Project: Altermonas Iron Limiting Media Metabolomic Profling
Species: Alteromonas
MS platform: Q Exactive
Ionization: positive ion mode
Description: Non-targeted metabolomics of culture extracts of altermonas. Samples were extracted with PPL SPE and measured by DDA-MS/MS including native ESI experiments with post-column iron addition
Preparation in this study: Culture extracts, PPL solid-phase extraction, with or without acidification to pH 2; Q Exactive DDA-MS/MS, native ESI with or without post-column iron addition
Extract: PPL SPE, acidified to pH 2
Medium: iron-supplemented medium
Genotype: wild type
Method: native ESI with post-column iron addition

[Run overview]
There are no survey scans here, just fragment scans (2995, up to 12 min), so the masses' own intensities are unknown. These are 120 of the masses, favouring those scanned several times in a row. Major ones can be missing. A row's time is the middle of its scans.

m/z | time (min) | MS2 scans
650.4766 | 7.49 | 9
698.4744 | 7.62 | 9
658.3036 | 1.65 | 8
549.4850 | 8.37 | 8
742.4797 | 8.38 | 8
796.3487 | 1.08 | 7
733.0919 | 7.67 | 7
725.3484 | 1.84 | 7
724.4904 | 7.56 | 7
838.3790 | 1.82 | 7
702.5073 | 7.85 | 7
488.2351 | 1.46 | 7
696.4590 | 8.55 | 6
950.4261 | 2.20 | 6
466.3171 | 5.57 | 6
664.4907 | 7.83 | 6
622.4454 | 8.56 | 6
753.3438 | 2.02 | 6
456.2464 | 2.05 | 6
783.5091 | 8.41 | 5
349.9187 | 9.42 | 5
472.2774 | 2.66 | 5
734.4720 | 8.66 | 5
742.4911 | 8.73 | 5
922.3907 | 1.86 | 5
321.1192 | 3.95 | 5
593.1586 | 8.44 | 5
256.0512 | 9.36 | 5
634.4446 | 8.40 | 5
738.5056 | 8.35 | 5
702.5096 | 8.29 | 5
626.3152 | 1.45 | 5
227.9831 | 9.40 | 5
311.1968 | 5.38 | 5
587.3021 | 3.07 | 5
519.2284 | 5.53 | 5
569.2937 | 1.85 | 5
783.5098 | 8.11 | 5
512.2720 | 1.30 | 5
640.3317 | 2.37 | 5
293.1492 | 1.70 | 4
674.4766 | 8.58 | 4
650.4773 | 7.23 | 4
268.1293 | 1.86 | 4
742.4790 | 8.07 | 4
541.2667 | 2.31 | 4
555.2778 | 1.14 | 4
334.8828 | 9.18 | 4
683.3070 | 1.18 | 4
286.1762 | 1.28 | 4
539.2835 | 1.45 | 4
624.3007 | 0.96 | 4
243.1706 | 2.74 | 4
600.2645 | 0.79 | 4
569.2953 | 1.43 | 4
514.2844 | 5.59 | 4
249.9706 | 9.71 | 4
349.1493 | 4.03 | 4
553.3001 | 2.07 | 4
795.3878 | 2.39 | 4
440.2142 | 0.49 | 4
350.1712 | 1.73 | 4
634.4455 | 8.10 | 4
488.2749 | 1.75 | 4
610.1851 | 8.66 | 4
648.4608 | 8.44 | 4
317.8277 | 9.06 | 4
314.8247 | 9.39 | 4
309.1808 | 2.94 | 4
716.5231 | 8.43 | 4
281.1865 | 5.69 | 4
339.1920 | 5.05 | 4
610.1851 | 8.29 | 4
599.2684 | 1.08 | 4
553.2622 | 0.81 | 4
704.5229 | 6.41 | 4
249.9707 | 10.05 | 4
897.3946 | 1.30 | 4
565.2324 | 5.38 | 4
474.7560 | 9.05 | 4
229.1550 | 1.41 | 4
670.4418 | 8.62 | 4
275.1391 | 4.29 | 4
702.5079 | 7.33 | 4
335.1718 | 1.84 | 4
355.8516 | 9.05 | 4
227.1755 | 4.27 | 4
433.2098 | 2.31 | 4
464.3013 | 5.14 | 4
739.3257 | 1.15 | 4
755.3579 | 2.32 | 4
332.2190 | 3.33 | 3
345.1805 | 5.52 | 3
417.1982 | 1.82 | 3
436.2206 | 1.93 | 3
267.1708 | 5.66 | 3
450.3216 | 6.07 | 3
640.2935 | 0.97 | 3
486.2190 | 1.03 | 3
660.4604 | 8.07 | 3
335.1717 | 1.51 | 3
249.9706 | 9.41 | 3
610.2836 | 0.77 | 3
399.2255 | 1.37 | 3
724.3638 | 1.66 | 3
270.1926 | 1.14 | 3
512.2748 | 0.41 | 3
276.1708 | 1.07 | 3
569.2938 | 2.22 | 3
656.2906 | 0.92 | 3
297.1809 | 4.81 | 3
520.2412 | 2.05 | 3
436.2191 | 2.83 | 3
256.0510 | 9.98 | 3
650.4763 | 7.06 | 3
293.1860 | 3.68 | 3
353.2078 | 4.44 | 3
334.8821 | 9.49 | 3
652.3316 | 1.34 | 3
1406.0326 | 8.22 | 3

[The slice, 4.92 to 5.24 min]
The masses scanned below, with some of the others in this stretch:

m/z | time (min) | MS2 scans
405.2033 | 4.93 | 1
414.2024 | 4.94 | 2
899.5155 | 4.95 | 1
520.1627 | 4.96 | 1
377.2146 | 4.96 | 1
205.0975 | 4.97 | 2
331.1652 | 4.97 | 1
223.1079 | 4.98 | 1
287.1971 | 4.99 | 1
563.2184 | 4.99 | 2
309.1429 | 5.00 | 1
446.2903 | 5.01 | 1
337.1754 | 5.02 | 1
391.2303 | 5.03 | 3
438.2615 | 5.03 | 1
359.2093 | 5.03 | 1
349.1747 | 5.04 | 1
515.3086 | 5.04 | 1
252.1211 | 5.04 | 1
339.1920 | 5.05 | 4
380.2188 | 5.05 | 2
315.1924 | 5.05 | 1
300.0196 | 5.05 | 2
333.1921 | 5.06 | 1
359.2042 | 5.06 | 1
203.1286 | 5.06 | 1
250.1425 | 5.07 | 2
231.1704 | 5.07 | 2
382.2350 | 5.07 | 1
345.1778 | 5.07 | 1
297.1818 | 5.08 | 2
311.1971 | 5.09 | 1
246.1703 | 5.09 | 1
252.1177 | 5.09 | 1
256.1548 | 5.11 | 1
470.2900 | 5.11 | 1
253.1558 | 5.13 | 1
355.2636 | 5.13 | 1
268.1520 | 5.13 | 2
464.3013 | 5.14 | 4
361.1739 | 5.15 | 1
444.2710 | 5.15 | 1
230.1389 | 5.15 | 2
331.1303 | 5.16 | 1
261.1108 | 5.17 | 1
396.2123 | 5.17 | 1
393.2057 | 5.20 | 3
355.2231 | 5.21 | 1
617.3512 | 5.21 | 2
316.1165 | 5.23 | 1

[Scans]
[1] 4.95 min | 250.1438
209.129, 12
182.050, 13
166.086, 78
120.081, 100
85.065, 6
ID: Composition C14H20NO3+; not identified further. Confidence 1.00.
Peak assignments: 85.065: C5H9O+; 120.081: C8H10N+; 166.086: C9H12NO2+

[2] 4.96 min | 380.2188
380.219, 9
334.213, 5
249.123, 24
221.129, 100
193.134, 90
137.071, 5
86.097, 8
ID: Composition C19H30N3O5+; not identified further. Confidence 0.94.
Peak assignments: 86.097: C5H12N+; 137.071: C7H9N2O+; 193.134: C11H17N2O+; 221.129: C12H17N2O2+; 249.123: C13H17N2O3+; 334.213: C18H28N3O3+; 380.219: precursor

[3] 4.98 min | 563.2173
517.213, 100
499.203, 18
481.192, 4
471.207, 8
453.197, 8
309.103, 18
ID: Candidate ion formulas, none certain: C20H36N4NaO13+ 0.24; C26H35N4O8S+ 0.12. Precursor loses CH2O2 to 517.213, CH2O2 + H2O to 499.203.

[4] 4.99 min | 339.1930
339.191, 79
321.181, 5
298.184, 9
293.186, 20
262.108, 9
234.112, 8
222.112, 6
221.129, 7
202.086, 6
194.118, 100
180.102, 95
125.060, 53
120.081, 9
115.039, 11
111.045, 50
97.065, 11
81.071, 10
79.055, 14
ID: C17H27N2O5+; most likely C17H26N2O5 as [M+H]+. No structure assigned. Confidence 0.85. Likely class: Carboxylic acids and derivatives.
Peak assignments: 79.055: C6H7+; 81.071: C6H9+; 97.065: C6H9O+; 111.045: C6H7O2+; 115.039: C5H7O3+; 120.081: C8H10N+; 125.060: C7H9O2+; 180.102: C10H14NO2+; 194.118: C11H16NO2+; 221.129: C12H17N2O2+; 222.112: C12H16NO3+; 234.112: C13H16NO3+; 262.108: C14H16NO4+; 293.186: C16H25N2O3+; 321.181: C17H25N2O4+; 339.191: precursor

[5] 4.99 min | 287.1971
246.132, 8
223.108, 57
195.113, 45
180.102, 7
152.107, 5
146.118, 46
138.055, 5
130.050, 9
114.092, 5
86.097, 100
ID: C14H27N2O4+; most likely C14H26N2O4 as [M+H]+. No structure assigned. Confidence 0.96.
Peak assignments: 86.097: C5H12N+; 114.092: C6H12NO+; 130.050: C5H8NO3+; 138.055: C7H8NO2+; 146.118: C7H16NO2+; 152.107: C9H14NO+

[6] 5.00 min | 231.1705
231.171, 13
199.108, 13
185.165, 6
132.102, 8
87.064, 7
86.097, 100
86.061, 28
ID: C11H23N2O3+; most likely C11H22N2O3 as [M+H]+. No structure assigned. Confidence 0.99.
Peak assignments: 86.061: C4H8NO+; 86.097: C5H12N+; 132.102: C6H14NO2+; 185.165: C10H21N2O+; 231.171: precursor

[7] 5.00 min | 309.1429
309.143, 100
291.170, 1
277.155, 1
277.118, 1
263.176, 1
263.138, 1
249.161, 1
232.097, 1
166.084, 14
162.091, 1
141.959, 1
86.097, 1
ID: Ion formula probably C13H22N2NaO5+. Another ion of the same compound would help confirm this. Confidence 0.52.
Peak assignments: 86.097: C5H12N+; 162.091: C10H12NO+; 166.084: C7H13NNaO2+; 232.097: C13H14NO3+; 263.138: C12H20N2NaO3+; 309.143: precursor

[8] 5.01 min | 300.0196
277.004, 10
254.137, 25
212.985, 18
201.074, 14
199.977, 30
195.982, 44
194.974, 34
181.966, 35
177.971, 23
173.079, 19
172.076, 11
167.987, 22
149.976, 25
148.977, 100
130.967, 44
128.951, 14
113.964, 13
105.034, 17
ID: Likely inorganic or metal-containing ion. Confidence 0.80.

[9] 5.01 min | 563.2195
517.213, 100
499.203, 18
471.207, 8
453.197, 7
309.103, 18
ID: Candidate ion formulas, none certain: C22H35N4O13+ 0.39. Precursor loses CH2O2 to 517.213, CH2O2 + H2O to 499.203.

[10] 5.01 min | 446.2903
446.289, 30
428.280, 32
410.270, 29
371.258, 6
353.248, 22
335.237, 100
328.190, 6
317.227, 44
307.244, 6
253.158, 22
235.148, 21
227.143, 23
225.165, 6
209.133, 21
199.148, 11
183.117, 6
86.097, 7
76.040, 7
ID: Composition C26H40NO5+; not identified further. Confidence 0.99.
Peak assignments: 76.040: C2H6NO2+; 86.097: C5H12N+; 183.117: C14H15+; 199.148: C15H19+; 209.133: C16H17+; 225.165: C17H21+; 227.143: C16H19O+; 235.148: C18H19+; 253.158: C18H21O+; 307.244: C23H31+; 317.227: C24H29+; 328.190: C20H26NO3+; 335.237: C24H31O+; 353.248: C24H33O2+; 371.258: C24H35O3+; 410.270: C26H36NO3+; 428.280: C26H38NO4+; 446.289: precursor

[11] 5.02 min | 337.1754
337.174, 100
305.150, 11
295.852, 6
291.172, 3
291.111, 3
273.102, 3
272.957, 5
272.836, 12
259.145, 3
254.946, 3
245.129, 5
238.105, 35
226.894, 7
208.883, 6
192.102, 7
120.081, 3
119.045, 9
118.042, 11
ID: C15H26N2NaO5+; most likely C15H26N2O5 as [M+Na]+. No structure assigned. Confidence 0.95.
Peak assignments: 118.042: C8H6O+•; 119.045: C3H7N2O3+; 120.081: C8H10N+; 192.102: C11H14NO2+; 238.105: C10H17NNaO4+; 245.129: C14H17N2O2+; 259.145: C15H19N2O2+; 337.174: precursor

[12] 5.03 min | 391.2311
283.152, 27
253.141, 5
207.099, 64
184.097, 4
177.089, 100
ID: Level 2: Hexa(methoxymethyl)melamine | C15H30N6O6 | [M+H]+ | COCN(COC)c1nc(N(COC)COC)nc(N(COC)COC)n1.
Peak assignments: 177.089: C7H9N6+; 207.099: C8H11N6O+

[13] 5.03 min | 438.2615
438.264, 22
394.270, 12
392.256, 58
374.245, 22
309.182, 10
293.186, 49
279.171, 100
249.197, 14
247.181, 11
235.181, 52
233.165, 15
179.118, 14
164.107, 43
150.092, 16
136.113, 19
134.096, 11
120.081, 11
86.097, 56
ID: C22H36N3O6+; most likely C22H35N3O6 as [M+H]+. No structure assigned. Confidence 0.80.
Peak assignments: 86.097: C5H12N+; 120.081: C8H10N+; 134.096: C9H12N+; 136.113: C9H14N+; 150.092: C9H12NO+; 164.107: C10H14NO+; 179.118: C10H15N2O+; 233.165: C14H21N2O+; 235.181: C14H23N2O+; 247.181: C15H23N2O+; 249.197: C15H25N2O+; 279.171: C15H23N2O3+; 293.186: C16H25N2O3+; 309.182: C16H25N2O4+; 374.245: C21H32N3O3+; 392.256: C21H34N3O4+; 394.270: C21H36N3O4+; 438.264: precursor

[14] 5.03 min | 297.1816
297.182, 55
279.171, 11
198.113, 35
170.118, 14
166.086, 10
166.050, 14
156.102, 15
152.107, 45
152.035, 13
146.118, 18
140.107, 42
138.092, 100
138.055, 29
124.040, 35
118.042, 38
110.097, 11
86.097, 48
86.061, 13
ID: Composition C15H25N2O4+; not identified further. Confidence 0.99.
Peak assignments: 86.061: C4H8NO+; 86.097: C5H12N+; 110.097: C7H12N+; 118.042: C8H6O+•; 124.040: C6H6NO2+; 138.055: C7H8NO2+; 138.092: C8H12NO+; 140.107: C8H14NO+; 146.118: C7H16NO2+; 152.035: C7H6NO3+; 152.107: C9H14NO+; 156.102: C8H14NO2+; 166.050: C8H8NO3+; 166.086: C9H12NO2+; 170.118: C9H16NO2+; 198.113: C10H16NO3+; 279.171: C15H23N2O3+; 297.182: precursor

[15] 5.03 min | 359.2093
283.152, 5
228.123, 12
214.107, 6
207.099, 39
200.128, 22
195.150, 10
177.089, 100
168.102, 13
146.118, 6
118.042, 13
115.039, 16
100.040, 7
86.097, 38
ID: Fragments with one fitting formula: 146.118 C7H16NO2+, 115.039 C5H7O3+, 100.040 C4H6NO2+, 86.097 C5H12N+.

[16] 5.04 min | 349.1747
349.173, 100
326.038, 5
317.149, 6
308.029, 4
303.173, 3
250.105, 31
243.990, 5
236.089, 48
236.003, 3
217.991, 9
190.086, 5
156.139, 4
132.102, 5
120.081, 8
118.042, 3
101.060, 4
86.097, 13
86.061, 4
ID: C16H26N2NaO5+; most likely C16H26N2O5 as [M+Na]+. No structure assigned. Confidence 0.90.
Peak assignments: 86.061: C4H8NO+; 86.097: C5H12N+; 101.060: C5H9O2+; 120.081: C8H10N+; 132.102: C6H14NO2+; 156.139: C9H18NO+; 190.086: C11H12NO2+; 236.089: C10H15NNaO4+; 250.105: C11H17NNaO4+; 349.173: precursor

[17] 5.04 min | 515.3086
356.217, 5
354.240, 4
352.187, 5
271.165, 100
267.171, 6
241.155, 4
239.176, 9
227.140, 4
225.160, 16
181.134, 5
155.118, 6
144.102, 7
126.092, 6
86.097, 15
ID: Fragments with one fitting formula: 155.118 C8H15N2O+, 144.102 C7H14NO2+, 126.092 C7H12NO+, 86.097 C5H12N+.

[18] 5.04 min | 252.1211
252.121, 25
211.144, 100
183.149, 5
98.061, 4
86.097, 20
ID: Composition C11H19NNaO4+; not identified further. Another ion of the same compound would help confirm this. Some main peaks are unassigned, so the spectrum may be mixed.

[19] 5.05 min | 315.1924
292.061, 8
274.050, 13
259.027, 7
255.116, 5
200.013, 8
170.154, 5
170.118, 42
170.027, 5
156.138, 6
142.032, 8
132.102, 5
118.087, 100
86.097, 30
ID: Comes out with scan 11, and the two masses fit one molecule, C15H26N2O5, as [M+Na]+ there and [M+H]+ here. The ion is then C15H27N2O5+.
Peak assignments: 86.097: C5H12N+; 118.087: C5H12NO2+; 132.102: C6H14NO2+; 156.138: C9H18NO+; 170.118: C9H16NO2+; 170.154: C10H20NO+

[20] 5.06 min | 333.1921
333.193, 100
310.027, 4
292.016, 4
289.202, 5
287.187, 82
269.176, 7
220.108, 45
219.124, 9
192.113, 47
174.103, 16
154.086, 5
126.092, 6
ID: C17H25N4O3+; most likely C17H24N4O3 as [M+H]+. No structure assigned. Confidence 0.87.
Peak assignments: 126.092: C7H12NO+; 154.086: C8H12NO2+; 174.103: C10H12N3+; 192.113: C10H14N3O+; 219.124: C11H15N4O+; 220.108: C11H14N3O2+; 269.176: C16H21N4+; 287.187: C16H23N4O+; 289.202: C16H25N4O+; 333.193: precursor

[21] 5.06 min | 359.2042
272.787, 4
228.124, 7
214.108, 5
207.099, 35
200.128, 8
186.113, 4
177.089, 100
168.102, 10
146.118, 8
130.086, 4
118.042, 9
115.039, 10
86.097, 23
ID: Ion formula probably C14H27N6O5+. Another ion of the same compound would help confirm this. Confidence 0.50.
Peak assignments: 86.097: C5H12N+; 115.039: C5H7O3+; 130.086: C6H12NO2+; 146.118: C7H16NO2+; 168.102: C9H14NO2+; 177.089: C7H9N6+; 186.113: C9H16NO3+; 200.128: C10H18NO3+; 214.108: C10H16NO4+; 228.124: C11H18NO4+

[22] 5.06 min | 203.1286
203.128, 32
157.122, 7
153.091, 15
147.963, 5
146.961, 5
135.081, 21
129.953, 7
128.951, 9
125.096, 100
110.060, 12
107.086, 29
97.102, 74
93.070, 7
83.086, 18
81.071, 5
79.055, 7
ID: Tentatively COC(=O)CCCCCCCC(=O)O (C10H18O4, [M+H]+). Confidence 0.64.
Structure candidates for C10H18O4 [M+H]+, most likely first: COC(=O)CCCCCCCC(=O)O 0.64; Sebacic acid, O=C(O)CCCCCCCCC(=O)O 0.09; something else 0.27
Peak assignments: 79.055: C6H7+; 81.071: C6H9+; 83.086: C6H11+; 93.070: C7H9+; 97.102: C7H13+; 107.086: C8H11+; 125.096: C8H13O+; 135.081: C9H11O+; 153.091: C9H13O2+; 157.122: C9H17O2+; 203.128: precursor

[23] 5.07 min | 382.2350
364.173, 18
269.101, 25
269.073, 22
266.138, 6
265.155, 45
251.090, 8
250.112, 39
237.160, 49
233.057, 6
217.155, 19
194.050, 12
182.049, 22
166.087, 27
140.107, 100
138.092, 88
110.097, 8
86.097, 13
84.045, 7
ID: Candidate ion formulas, none certain: C19H32N3O5+ 0.18. Fragments with one fitting formula: 140.107 C8H14NO+, 138.092 C8H12NO+, 110.097 C7H12N+, 86.097 C5H12N+.

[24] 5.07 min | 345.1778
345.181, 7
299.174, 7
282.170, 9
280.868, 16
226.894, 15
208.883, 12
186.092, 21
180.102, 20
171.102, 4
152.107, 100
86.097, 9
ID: Fragments with one fitting formula: 152.107 C9H14NO+, 86.097 C5H12N+.

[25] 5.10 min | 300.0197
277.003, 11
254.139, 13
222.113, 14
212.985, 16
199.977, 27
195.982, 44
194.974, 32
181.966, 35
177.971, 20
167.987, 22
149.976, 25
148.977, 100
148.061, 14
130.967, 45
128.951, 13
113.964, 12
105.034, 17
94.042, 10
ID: Likely inorganic or metal-containing ion. Confidence 0.80.

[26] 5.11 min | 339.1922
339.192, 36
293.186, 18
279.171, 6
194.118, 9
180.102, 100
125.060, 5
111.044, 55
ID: Composition C17H27N2O5+; not identified further. Confidence 0.99. Likely class: Carboxylic acids and derivatives.
Peak assignments: 111.044: C6H7O2+; 125.060: C7H9O2+; 180.102: C10H14NO2+; 194.118: C11H16NO2+; 279.171: C15H23N2O3+; 293.186: C16H25N2O3+; 339.192: precursor

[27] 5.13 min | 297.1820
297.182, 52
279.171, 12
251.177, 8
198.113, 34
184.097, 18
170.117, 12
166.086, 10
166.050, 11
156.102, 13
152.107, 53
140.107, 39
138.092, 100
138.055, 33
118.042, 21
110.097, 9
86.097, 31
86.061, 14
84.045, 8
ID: Composition C15H25N2O4+; not identified further. Confidence 0.99.
Peak assignments: 84.045: C4H6NO+; 86.061: C4H8NO+; 86.097: C5H12N+; 110.097: C7H12N+; 118.042: C8H6O+•; 138.055: C7H8NO2+; 138.092: C8H12NO+; 140.107: C8H14NO+; 152.107: C9H14NO+; 156.102: C8H14NO2+; 166.050: C8H8NO3+; 166.086: C9H12NO2+; 170.117: C9H16NO2+; 184.097: C9H14NO3+; 198.113: C10H16NO3+; 279.171: C15H23N2O3+; 297.182: precursor

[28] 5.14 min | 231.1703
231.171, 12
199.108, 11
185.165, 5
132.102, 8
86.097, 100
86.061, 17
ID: Composition C11H23N2O3+; not identified further. Confidence 1.00. Likely class: Carboxylic acids and derivatives.
Peak assignments: 86.061: C4H8NO+; 86.097: C5H12N+; 132.102: C6H14NO2+; 185.165: C10H21N2O+; 231.171: precursor

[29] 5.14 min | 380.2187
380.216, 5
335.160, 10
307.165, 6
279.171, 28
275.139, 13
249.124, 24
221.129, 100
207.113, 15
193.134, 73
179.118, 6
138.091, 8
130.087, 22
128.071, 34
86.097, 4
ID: Composition C19H30N3O5+; not identified further. Confidence 0.94.
Peak assignments: 86.097: C5H12N+; 128.071: C6H10NO2+; 130.087: C6H12NO2+; 138.091: C8H12NO+; 179.118: C10H15N2O+; 193.134: C11H17N2O+; 207.113: C11H15N2O2+; 221.129: C12H17N2O2+; 249.124: C13H17N2O3+; 275.139: C15H19N2O3+; 279.171: C15H23N2O3+; 307.165: C16H23N2O4+; 335.160: C17H23N2O5+; 380.216: precursor

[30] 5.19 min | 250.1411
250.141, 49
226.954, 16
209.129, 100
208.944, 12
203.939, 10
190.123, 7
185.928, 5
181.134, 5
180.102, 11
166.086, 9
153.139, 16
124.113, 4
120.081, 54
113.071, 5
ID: Ion formula probably C12H21NNaO3+. Another ion of the same compound would help confirm this. Some main peaks are unassigned, so the spectrum may be mixed.

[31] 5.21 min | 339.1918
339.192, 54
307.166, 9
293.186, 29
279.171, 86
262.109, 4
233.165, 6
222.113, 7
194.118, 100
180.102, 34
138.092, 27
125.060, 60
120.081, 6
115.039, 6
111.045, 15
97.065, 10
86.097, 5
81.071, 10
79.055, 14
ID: C17H27N2O5+; most likely C17H26N2O5 as [M+H]+. No structure assigned. Confidence 0.83.
Peak assignments: 79.055: C6H7+; 81.071: C6H9+; 86.097: C5H12N+; 97.065: C6H9O+; 111.045: C6H7O2+; 115.039: C5H7O3+; 120.081: C8H10N+; 125.060: C7H9O2+; 138.092: C8H12NO+; 180.102: C10H14NO2+; 194.118: C11H16NO2+; 222.113: C12H16NO3+; 233.165: C14H21N2O+; 262.109: C14H16NO4+; 279.171: C15H23N2O3+; 293.186: C16H25N2O3+; 307.166: C16H23N2O4+; 339.192: precursor

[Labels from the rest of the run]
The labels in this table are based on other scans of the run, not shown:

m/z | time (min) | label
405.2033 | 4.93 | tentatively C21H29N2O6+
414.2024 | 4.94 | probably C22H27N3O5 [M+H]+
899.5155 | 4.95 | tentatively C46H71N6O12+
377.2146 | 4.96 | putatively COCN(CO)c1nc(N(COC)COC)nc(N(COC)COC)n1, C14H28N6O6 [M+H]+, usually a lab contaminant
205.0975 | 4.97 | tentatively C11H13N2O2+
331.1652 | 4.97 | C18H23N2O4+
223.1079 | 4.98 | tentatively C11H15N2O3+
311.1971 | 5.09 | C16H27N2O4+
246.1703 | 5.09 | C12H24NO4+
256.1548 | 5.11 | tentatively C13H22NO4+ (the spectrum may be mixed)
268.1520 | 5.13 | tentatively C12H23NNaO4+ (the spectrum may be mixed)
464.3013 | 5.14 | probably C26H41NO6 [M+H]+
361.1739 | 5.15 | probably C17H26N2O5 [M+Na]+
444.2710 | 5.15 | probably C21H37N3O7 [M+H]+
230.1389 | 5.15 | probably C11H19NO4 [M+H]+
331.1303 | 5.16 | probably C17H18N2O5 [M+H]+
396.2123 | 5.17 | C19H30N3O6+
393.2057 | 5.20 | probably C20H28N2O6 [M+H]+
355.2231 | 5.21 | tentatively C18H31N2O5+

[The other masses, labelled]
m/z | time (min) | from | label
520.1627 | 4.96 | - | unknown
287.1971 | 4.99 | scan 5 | probably C14H26N2O4 [M+H]+
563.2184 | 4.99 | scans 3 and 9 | unknown
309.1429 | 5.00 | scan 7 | tentatively C13H22N2NaO5+
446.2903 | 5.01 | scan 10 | C26H40NO5+
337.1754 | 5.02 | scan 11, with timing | probably [M+Na]+ of the molecule that gives 315.1924 (C15H26N2O5)
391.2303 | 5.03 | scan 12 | putatively Hexa(methoxymethyl)melamine, C15H30N6O6 [M+H]+, usually a lab contaminant
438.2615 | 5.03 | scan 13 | probably C22H35N3O6 [M+H]+
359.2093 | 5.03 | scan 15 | unknown
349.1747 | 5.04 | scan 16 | probably C16H26N2O5 [M+Na]+
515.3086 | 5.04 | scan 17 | unknown
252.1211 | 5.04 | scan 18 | probably C11H19NNaO4+ (the spectrum may be mixed)
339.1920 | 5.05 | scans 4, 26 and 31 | probably C17H26N2O5 [M+H]+
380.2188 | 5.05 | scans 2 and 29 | C19H30N3O5+
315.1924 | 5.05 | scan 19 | probably C15H26N2O5 [M+H]+
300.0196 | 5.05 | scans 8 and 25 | probably an inorganic or metal-containing ion
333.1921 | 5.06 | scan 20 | probably C17H24N4O3 [M+H]+
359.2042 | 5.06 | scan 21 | tentatively C14H27N6O5+
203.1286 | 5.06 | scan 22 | tentatively COC(=O)CCCCCCCC(=O)O, C10H18O4 [M+H]+
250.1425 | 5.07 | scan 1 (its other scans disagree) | C14H20NO3+
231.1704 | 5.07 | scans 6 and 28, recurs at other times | probably C11H22N2O3 [M+H]+ (perhaps background, or a peak's tail)
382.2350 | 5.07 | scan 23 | unknown
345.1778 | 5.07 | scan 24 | unknown
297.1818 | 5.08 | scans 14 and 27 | C15H25N2O4+
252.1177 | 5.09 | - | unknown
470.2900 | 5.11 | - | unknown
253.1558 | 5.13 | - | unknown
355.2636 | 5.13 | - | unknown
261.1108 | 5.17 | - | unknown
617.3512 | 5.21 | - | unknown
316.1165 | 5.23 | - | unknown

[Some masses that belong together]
- At 5.05 min, 2 masses probably come from one molecule, C15H26N2O5: 315.1924 [M+H]+ and 337.1754 [M+Na]+.